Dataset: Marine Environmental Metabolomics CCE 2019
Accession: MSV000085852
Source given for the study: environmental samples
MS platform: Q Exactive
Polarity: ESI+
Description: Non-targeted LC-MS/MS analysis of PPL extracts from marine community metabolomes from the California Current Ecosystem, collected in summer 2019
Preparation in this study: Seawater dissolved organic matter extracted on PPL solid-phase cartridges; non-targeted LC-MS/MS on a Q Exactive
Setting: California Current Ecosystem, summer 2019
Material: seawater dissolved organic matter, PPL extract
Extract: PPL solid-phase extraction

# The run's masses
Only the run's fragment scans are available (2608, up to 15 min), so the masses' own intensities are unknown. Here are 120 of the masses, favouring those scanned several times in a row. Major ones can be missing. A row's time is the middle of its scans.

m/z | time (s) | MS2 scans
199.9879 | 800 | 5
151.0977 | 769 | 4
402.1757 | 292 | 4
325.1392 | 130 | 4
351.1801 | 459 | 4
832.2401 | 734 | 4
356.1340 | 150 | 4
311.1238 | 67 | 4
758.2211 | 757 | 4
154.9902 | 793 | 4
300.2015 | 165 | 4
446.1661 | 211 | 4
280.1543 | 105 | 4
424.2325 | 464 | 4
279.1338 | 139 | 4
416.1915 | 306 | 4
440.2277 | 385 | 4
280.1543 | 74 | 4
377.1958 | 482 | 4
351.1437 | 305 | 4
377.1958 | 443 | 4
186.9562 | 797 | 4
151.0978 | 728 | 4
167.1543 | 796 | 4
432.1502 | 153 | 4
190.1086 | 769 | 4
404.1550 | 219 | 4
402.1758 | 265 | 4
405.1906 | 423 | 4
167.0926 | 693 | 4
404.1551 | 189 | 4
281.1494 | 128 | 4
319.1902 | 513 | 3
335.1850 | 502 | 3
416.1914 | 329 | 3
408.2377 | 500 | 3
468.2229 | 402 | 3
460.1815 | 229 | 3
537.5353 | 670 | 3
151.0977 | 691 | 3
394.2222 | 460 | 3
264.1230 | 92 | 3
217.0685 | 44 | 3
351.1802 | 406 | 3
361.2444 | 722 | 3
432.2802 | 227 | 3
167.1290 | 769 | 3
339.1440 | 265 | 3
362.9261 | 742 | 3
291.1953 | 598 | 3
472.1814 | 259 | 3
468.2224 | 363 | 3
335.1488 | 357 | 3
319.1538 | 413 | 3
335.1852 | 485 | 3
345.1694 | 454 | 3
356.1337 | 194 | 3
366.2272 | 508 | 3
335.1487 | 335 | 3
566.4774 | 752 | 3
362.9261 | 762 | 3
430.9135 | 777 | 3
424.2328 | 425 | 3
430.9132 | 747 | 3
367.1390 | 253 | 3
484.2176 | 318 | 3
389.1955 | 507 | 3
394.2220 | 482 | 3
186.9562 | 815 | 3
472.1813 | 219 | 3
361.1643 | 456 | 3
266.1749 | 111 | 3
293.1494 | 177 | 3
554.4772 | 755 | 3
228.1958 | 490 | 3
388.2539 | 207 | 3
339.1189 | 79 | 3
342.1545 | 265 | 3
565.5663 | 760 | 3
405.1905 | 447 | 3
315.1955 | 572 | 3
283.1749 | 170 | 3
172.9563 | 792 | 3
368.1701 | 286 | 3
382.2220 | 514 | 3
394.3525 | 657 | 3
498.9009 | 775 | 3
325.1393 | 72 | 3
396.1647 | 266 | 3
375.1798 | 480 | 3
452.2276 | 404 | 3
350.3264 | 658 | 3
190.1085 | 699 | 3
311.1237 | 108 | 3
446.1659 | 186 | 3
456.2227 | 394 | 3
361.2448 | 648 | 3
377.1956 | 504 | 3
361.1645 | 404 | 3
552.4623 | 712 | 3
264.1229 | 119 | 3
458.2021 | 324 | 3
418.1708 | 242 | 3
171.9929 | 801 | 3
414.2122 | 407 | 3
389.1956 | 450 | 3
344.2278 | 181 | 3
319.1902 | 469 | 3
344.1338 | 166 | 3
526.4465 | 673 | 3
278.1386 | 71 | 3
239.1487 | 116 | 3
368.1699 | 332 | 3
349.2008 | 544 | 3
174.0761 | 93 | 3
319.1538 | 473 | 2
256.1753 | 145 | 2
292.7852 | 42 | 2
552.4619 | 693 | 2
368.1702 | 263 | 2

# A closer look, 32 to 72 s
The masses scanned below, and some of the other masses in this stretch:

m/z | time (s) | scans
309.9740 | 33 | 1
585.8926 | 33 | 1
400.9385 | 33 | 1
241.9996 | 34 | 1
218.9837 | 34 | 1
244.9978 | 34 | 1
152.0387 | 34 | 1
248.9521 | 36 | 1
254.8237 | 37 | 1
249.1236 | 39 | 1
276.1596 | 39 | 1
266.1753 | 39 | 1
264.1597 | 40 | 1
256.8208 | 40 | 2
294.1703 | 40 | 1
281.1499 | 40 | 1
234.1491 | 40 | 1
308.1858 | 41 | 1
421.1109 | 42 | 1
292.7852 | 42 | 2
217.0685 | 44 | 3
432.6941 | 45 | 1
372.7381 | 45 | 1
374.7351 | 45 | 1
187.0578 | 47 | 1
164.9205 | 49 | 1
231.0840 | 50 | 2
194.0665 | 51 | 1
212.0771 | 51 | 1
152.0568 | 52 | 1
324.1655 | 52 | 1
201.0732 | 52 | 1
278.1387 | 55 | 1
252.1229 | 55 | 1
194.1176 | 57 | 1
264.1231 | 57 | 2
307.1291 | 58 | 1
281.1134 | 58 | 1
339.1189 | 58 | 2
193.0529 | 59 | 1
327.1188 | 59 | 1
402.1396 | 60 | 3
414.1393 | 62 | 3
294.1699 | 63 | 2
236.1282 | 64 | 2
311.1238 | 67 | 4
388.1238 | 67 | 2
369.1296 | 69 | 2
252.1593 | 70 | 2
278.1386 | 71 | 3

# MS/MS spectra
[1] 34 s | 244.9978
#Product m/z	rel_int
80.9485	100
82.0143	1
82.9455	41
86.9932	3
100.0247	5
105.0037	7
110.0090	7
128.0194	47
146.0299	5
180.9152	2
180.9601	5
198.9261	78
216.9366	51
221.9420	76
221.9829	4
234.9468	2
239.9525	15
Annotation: Reads as inorganic or metal-containing ion.

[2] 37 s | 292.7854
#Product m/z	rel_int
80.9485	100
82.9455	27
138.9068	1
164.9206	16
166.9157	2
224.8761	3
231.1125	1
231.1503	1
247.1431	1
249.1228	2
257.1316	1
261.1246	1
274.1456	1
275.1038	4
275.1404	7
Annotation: Reads as inorganic or metal-containing ion.

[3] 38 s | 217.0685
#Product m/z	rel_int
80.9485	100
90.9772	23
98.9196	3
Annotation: Reads as inorganic or metal-containing ion. A better scan would help confirm this.

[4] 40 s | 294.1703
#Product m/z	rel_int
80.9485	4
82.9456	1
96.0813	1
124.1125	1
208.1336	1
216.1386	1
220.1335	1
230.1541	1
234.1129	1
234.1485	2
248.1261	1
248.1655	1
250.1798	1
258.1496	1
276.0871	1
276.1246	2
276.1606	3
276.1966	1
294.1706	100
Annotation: Ion formula C16H24NO4+; adduct and structure open. A better scan would help confirm this.

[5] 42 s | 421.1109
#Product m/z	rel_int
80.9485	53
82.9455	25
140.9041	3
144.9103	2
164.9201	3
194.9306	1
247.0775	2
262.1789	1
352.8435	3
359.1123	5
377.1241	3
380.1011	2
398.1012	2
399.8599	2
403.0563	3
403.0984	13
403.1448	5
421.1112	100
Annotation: Ion formula C18H22NaO10+; adduct and structure open. This ion alone may not settle the call.

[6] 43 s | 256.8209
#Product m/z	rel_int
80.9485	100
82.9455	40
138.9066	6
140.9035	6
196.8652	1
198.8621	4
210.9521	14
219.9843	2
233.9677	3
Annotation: Reads as inorganic or metal-containing ion.

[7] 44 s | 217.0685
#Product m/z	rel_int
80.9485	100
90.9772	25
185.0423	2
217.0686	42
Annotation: Reads as inorganic or metal-containing ion.

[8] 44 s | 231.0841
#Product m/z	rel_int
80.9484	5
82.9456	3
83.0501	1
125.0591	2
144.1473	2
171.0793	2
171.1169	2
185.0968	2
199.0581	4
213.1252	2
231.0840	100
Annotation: Tentative composition C8H16NaO6+. A better scan would help confirm this.

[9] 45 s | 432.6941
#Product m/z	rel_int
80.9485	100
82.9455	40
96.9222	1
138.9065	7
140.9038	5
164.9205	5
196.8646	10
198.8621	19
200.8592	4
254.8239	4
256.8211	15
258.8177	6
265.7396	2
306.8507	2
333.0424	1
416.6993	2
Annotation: Reads as inorganic or metal-containing ion.

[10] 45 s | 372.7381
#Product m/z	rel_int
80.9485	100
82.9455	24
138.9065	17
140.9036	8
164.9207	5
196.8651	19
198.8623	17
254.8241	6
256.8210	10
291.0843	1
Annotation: Reads as inorganic or metal-containing ion.

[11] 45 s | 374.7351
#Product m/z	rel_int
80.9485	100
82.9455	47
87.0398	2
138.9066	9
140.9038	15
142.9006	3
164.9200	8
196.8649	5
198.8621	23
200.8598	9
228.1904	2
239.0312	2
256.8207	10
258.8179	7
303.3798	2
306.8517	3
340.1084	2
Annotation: Reads as inorganic or metal-containing ion.

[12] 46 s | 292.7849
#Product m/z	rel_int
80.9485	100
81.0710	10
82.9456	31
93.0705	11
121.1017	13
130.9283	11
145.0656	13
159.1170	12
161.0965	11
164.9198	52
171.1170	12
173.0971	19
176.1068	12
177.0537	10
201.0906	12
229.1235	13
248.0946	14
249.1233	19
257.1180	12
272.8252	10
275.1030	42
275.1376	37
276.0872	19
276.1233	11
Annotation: Reads as inorganic or metal-containing ion. A better scan would help confirm this.

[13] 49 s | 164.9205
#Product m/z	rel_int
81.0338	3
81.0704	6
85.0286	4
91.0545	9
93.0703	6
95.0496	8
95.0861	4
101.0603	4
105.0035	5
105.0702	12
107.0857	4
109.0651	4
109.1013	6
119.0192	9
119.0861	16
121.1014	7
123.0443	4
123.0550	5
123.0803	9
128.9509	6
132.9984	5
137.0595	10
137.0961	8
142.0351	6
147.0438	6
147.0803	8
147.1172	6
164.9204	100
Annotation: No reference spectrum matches. No formula scored well.

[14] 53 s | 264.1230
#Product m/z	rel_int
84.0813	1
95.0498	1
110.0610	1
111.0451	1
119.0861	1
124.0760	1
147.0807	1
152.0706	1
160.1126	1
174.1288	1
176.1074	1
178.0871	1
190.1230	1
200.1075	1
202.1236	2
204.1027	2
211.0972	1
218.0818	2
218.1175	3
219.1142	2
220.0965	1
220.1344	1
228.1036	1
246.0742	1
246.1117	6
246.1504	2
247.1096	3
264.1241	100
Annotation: Ion formula C14H18NO4+; adduct and structure open.
Peaks: 264.1241 = C14H18NO4+ precursor; 220.1344 = C13H18NO2+ (CO2 lost); 220.0965 = C12H14NO3+ (C2H4O lost); 218.1175 = C13H16NO2+ (CH2O2 lost); 218.0818 = C12H12NO3+ (C2H6O lost); 211.0972 = C11H15O4+ (C3H3N lost); 204.1027 = C12H14NO2+ (C2H4O2 lost); 202.1236 = C13H16NO+ (CH2O3 lost); 200.1075 = C13H14NO+ (CH2O2 + H2O lost); 190.1230 = C12H16NO+ (C2H2O3 lost); 178.0871 = C10H12NO2+ (C4H6O2 lost); 176.1074 = C11H14NO+ (C3H4O3 lost); 174.1288 = C12H16N+ (C2H2O4 lost); 160.1126 = C11H14N+ (C3H4O4 lost); 152.0706 = C8H10NO2+ (C6H8O2 lost); 147.0807 = C10H11O+ (C4H7NO3 lost); 124.0760 = C7H10NO+ (C7H8O3 lost); 119.0861 = C9H11+ (C5H7NO4 lost); 111.0451 = C6H7O2+ (C8H11NO2 lost); 110.0610 = C6H8NO+ (C8H10O3 lost); 95.0498 = C6H7O+ (C8H11NO3 lost); 84.0813 = C5H10N+ (C9H8O4 lost)

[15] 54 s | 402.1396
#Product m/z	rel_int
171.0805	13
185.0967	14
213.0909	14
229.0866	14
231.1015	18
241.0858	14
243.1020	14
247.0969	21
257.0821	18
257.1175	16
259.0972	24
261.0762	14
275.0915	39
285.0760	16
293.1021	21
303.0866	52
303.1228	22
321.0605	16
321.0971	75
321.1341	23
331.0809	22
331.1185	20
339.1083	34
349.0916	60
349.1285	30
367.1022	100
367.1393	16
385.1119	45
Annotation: Ion C17H24NO10+, likely [M+NH4]+ of C17H20O10; structure open.
Peaks: 339.1083 = C16H19O8+ (CH5NO2 lost); 321.0971 = C16H17O7+; 321.0605 = C15H13O8+; 303.0866 = C16H15O6+; 293.1021 = C15H17O6+ (C2H7NO4 lost); 285.0760 = C16H13O5+; 275.0915 = C15H15O5+; 261.0762 = C14H13O5+; 259.0972 = C15H15O4+; 257.1175 = C16H17O3+; 257.0821 = C15H13O4+; 247.0969 = C14H15O4+ (C3H9NO6 lost); 243.1020 = C15H15O3+; 241.0858 = C15H13O3+; 231.1015 = C14H15O3+ (C3H9NO7 lost); 229.0866 = C14H13O3+; 213.0909 = C14H13O2+; 185.0967 = C13H13O+; 171.0805 = C12H11O+

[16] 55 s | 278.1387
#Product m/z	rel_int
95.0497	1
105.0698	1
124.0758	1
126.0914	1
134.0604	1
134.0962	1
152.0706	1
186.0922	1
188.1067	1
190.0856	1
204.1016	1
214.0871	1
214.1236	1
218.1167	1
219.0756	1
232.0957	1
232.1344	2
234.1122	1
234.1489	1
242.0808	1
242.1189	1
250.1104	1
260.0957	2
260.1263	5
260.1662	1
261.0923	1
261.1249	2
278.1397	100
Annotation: Ion formula C15H20NO4+; adduct and structure open.
Peaks: 278.1397 = C15H20NO4+ precursor; 242.1189 = C15H16NO2+ (2 H2O lost); 234.1489 = C14H20NO2+ (CO2 lost); 234.1122 = C13H16NO3+ (C2H4O lost); 232.1344 = C14H18NO2+ (CH2O2 lost); 214.1236 = C14H16NO+ (CH2O2 + H2O lost); 214.0871 = C13H12NO2+; 204.1016 = C12H14NO2+ (C3H6O2 lost); 188.1067 = C12H14NO+ (C3H6O3 lost); 186.0922 = C12H12NO+ (C3H8O3 lost); 152.0706 = C8H10NO2+ (C7H10O2 lost); 134.0962 = C9H12N+ (C6H8O4 lost); 134.0604 = C8H8NO+ (C7H12O3 lost); 126.0914 = C7H12NO+ (C8H8O3 lost); 124.0758 = C7H10NO+ (C8H10O3 lost); 105.0698 = C8H9+ (C7H11NO4 lost); 95.0497 = C6H7O+ (C9H13NO3 lost)

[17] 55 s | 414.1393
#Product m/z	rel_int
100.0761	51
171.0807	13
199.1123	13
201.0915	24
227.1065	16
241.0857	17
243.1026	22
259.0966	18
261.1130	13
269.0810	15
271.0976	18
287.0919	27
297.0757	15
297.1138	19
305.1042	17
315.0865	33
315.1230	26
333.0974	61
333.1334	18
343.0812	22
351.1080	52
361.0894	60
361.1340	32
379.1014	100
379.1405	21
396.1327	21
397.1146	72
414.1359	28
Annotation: Ion formula C18H24NO10+; adduct and structure open.
Peaks: 414.1359 = C18H24NO10+ precursor; 397.1146 = C18H21O10+ (NH3 lost); 351.1080 = C17H19O8+ (CH5NO2 lost); 343.0812 = C18H15O7+; 333.0974 = C17H17O7+; 315.0865 = C17H15O6+; 297.0757 = C17H13O5+; 287.0919 = C16H15O5+; 271.0976 = C16H15O4+; 269.0810 = C16H13O4+; 261.1130 = C15H17O4+ (C3H7NO6 lost); 259.0966 = C15H15O4+ (C3H9NO6 lost); 243.1026 = C15H15O3+ (C3H9NO7 lost); 241.0857 = C15H13O3+; 227.1065 = C15H15O2+ (C3H9NO8 lost); 201.0915 = C13H13O2+; 199.1123 = C14H15O+; 171.0807 = C12H11O+

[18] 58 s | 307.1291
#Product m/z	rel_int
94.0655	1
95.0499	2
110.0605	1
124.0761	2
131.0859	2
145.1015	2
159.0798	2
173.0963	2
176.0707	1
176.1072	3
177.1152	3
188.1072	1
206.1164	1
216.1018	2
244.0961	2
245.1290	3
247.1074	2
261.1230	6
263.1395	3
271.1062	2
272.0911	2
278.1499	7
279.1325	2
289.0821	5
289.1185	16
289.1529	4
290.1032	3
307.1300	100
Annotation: Tentative composition C15H19N2O5+.
Peaks: 307.1300 = C15H19N2O5+ precursor; 290.1032 = C15H16NO5+ (NH3 lost); 289.1185 = C15H17N2O4+ (H2O lost); 263.1395 = C14H19N2O3+ (CO2 lost); 247.1074 = C13H15N2O3+ (C2H4O2 lost); 245.1290 = C14H17N2O2+ (CH2O3 lost); 216.1018 = C13H14NO2+ (C2H5NO3 lost); 188.1072 = C12H14NO+ (C3H5NO4 lost); 177.1152 = C11H15NO+•; 176.1072 = C11H14NO+ (C4H5NO4 lost); 176.0707 = C10H10NO2+ (C5H9NO3 lost); 173.0963 = C12H13O+ (C3H6N2O4 lost); 131.0859 = C10H11+ (C5H8N2O5 lost); 124.0761 = C7H10NO+ (C8H9NO4 lost); 110.0605 = C6H8NO+ (C9H11NO4 lost); 95.0499 = C6H7O+; 94.0655 = C6H8N+

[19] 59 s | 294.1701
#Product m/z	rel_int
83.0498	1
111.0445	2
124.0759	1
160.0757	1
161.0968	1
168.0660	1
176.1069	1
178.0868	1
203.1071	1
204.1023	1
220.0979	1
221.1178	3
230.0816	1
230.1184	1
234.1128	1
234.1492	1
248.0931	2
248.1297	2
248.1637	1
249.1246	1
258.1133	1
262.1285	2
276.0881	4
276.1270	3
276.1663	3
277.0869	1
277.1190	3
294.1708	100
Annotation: Tentative composition C16H24NO4+.
Peaks: 294.1708 = C16H24NO4+ precursor; 248.1297 = C14H18NO3+ (C2H6O lost); 234.1492 = C14H20NO2+ (C2H4O2 lost); 234.1128 = C13H16NO3+ (C3H8O lost); 230.1184 = C14H16NO2+; 221.1178 = C13H17O3+ (C3H7NO lost); 220.0979 = C12H14NO3+ (C4H10O lost); 204.1023 = C12H14NO2+ (C4H10O2 lost); 203.1071 = C13H15O2+ (C3H9NO2 lost); 178.0868 = C10H12NO2+ (C6H12O2 lost); 176.1069 = C11H14NO+ (C5H10O3 lost); 168.0660 = C8H10NO3+ (C8H14O lost); 161.0968 = C11H13O+ (C5H11NO3 lost); 160.0757 = C10H10NO+ (C6H14O3 lost); 124.0759 = C7H10NO+ (C9H14O3 lost); 111.0445 = C6H7O2+ (C10H17NO2 lost); 83.0498 = C5H7O+

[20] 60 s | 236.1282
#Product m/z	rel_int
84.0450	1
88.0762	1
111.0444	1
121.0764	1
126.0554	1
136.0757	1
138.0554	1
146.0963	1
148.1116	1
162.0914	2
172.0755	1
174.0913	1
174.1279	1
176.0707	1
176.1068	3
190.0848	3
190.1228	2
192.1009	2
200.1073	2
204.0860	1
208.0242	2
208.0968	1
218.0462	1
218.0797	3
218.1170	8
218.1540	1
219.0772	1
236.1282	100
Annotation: Ion formula C13H18NO3+; adduct and structure open.

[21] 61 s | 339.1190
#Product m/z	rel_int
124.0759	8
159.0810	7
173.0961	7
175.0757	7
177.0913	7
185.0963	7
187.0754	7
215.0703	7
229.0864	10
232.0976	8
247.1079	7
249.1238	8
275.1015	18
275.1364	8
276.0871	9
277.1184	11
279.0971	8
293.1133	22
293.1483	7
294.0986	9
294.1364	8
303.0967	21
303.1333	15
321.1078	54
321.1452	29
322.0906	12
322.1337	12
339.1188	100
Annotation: Ion C15H19N2O7+, likely [M+H]+ of C15H18N2O7; structure open.
Peaks: 339.1188 = C15H19N2O7+ precursor; 294.0986 = C14H16NO6+ (CH3NO lost); 293.1133 = C14H17N2O5+ (CH2O2 lost); 277.1184 = C14H17N2O4+ (CH2O3 lost); 276.0871 = C14H14NO5+ (CH5NO2 lost); 275.1015 = C11H17NO7+•; 249.1238 = C13H17N2O3+ (C2H2O4 lost); 247.1079 = C13H15N2O3+ (C2H4O4 lost); 232.0976 = C13H14NO3+ (C2H5NO4 lost); 229.0864 = C14H13O3+ (CH6N2O4 lost); 215.0703 = C13H11O3+ (C2H8N2O4 lost); 187.0754 = C12H11O2+ (C3H8N2O5 lost); 185.0963 = C13H13O+ (C2H6N2O6 lost); 177.0913 = C11H13O2+ (C4H6N2O5 lost); 175.0757 = C11H11O2+ (C4H8N2O5 lost); 173.0961 = C12H13O+ (C3H6N2O6 lost); 159.0810 = C11H11O+ (C4H8N2O6 lost); 124.0759 = C7H10NO+

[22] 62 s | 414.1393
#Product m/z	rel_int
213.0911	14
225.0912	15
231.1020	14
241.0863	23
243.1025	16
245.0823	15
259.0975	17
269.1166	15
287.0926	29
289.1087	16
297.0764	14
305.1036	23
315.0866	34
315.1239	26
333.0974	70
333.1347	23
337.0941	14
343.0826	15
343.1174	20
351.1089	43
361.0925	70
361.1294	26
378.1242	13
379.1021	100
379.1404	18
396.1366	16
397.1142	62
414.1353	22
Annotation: Ion C18H24NO10+, likely [M+NH4]+ of C18H20O10; structure open.
Peaks: 397.1142 = C18H21O10+ (NH3 lost); 361.0925 = C18H17O8+ (2 H2O + NH3 lost); 351.1089 = C17H19O8+ (CH5NO2 lost); 343.0826 = C18H15O7+; 333.0974 = C17H17O7+; 315.0866 = C17H15O6+; 305.1036 = C16H17O6+ (C2H7NO4 lost); 297.0764 = C17H13O5+; 289.1087 = C16H17O5+ (C2H7NO5 lost); 287.0926 = C16H15O5+; 259.0975 = C15H15O4+ (C3H9NO6 lost); 245.0823 = C14H13O4+ (C4H11NO6 lost); 243.1025 = C15H15O3+ (C3H9NO7 lost); 241.0863 = C15H13O3+; 231.1020 = C14H15O3+ (C4H9NO7 lost); 225.0912 = C15H13O2+; 213.0911 = C14H13O2+

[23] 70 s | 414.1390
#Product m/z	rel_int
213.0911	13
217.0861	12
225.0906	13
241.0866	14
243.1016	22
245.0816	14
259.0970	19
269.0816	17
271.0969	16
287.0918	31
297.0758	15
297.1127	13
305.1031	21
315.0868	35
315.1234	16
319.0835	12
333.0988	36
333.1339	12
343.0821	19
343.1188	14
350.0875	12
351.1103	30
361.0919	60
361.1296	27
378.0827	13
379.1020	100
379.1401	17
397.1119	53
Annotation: Ion C18H24NO10+, likely [M+NH4]+ of C18H20O10; structure open.
Peaks: 361.0919 = C18H17O8+ (2 H2O + NH3 lost); 350.0875 = C16H16NO8+; 343.0821 = C18H15O7+; 315.0868 = C17H15O6+; 305.1031 = C16H17O6+ (C2H7NO4 lost); 297.0758 = C17H13O5+; 287.0918 = C16H15O5+; 271.0969 = C16H15O4+; 269.0816 = C16H13O4+; 259.0970 = C15H15O4+ (C3H9NO6 lost); 245.0816 = C14H13O4+ (C4H11NO6 lost); 243.1016 = C15H15O3+ (C3H9NO7 lost); 241.0866 = C15H13O3+; 217.0861 = C13H13O3+ (C5H11NO7 lost); 213.0911 = C14H13O2+

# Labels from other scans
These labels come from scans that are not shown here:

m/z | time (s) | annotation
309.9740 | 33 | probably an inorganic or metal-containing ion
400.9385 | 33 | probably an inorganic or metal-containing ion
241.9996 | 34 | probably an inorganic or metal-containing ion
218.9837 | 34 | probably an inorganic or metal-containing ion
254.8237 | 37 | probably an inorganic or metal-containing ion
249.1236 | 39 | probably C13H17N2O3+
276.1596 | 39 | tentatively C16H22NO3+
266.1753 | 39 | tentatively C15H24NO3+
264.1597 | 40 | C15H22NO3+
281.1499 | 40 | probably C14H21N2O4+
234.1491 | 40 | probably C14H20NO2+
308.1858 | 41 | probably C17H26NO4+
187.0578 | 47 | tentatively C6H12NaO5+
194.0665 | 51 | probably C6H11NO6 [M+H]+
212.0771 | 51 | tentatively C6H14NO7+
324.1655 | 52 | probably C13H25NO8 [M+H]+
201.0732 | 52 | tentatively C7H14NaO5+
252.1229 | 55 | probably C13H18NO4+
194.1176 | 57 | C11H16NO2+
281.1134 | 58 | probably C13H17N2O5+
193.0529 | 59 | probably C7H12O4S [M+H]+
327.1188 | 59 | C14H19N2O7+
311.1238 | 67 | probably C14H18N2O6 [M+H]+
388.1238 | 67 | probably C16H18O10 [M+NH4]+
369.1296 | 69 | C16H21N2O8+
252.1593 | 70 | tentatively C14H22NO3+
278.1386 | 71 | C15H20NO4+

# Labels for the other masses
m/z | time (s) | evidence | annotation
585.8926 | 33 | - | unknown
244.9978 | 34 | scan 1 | probably an inorganic or metal-containing ion
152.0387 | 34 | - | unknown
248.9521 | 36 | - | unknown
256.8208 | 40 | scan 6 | probably an inorganic or metal-containing ion
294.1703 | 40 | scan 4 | probably C16H24NO4+
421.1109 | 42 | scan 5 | probably C18H22NaO10+
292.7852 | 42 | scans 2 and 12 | probably an inorganic or metal-containing ion
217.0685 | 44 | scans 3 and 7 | probably an inorganic or metal-containing ion
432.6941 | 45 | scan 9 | probably an inorganic or metal-containing ion
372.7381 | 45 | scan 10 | probably an inorganic or metal-containing ion
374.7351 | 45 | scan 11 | probably an inorganic or metal-containing ion
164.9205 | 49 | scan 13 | unknown
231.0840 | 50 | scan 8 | tentatively C8H16NaO6+
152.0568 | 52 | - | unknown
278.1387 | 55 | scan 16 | C15H20NO4+
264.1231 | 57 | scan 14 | C14H18NO4+
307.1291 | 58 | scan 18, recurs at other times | tentatively C15H19N2O5+ (perhaps background, or a peak's tail)
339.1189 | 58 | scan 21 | probably C15H18N2O7 [M+H]+
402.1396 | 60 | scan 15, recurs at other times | probably C17H20O10 [M+NH4]+ (perhaps background, or a peak's tail)
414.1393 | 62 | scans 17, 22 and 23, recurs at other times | probably C18H20O10 [M+NH4]+ (perhaps background, or a peak's tail)
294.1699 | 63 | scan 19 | tentatively C16H24NO4+
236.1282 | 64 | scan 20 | probably C13H18NO3+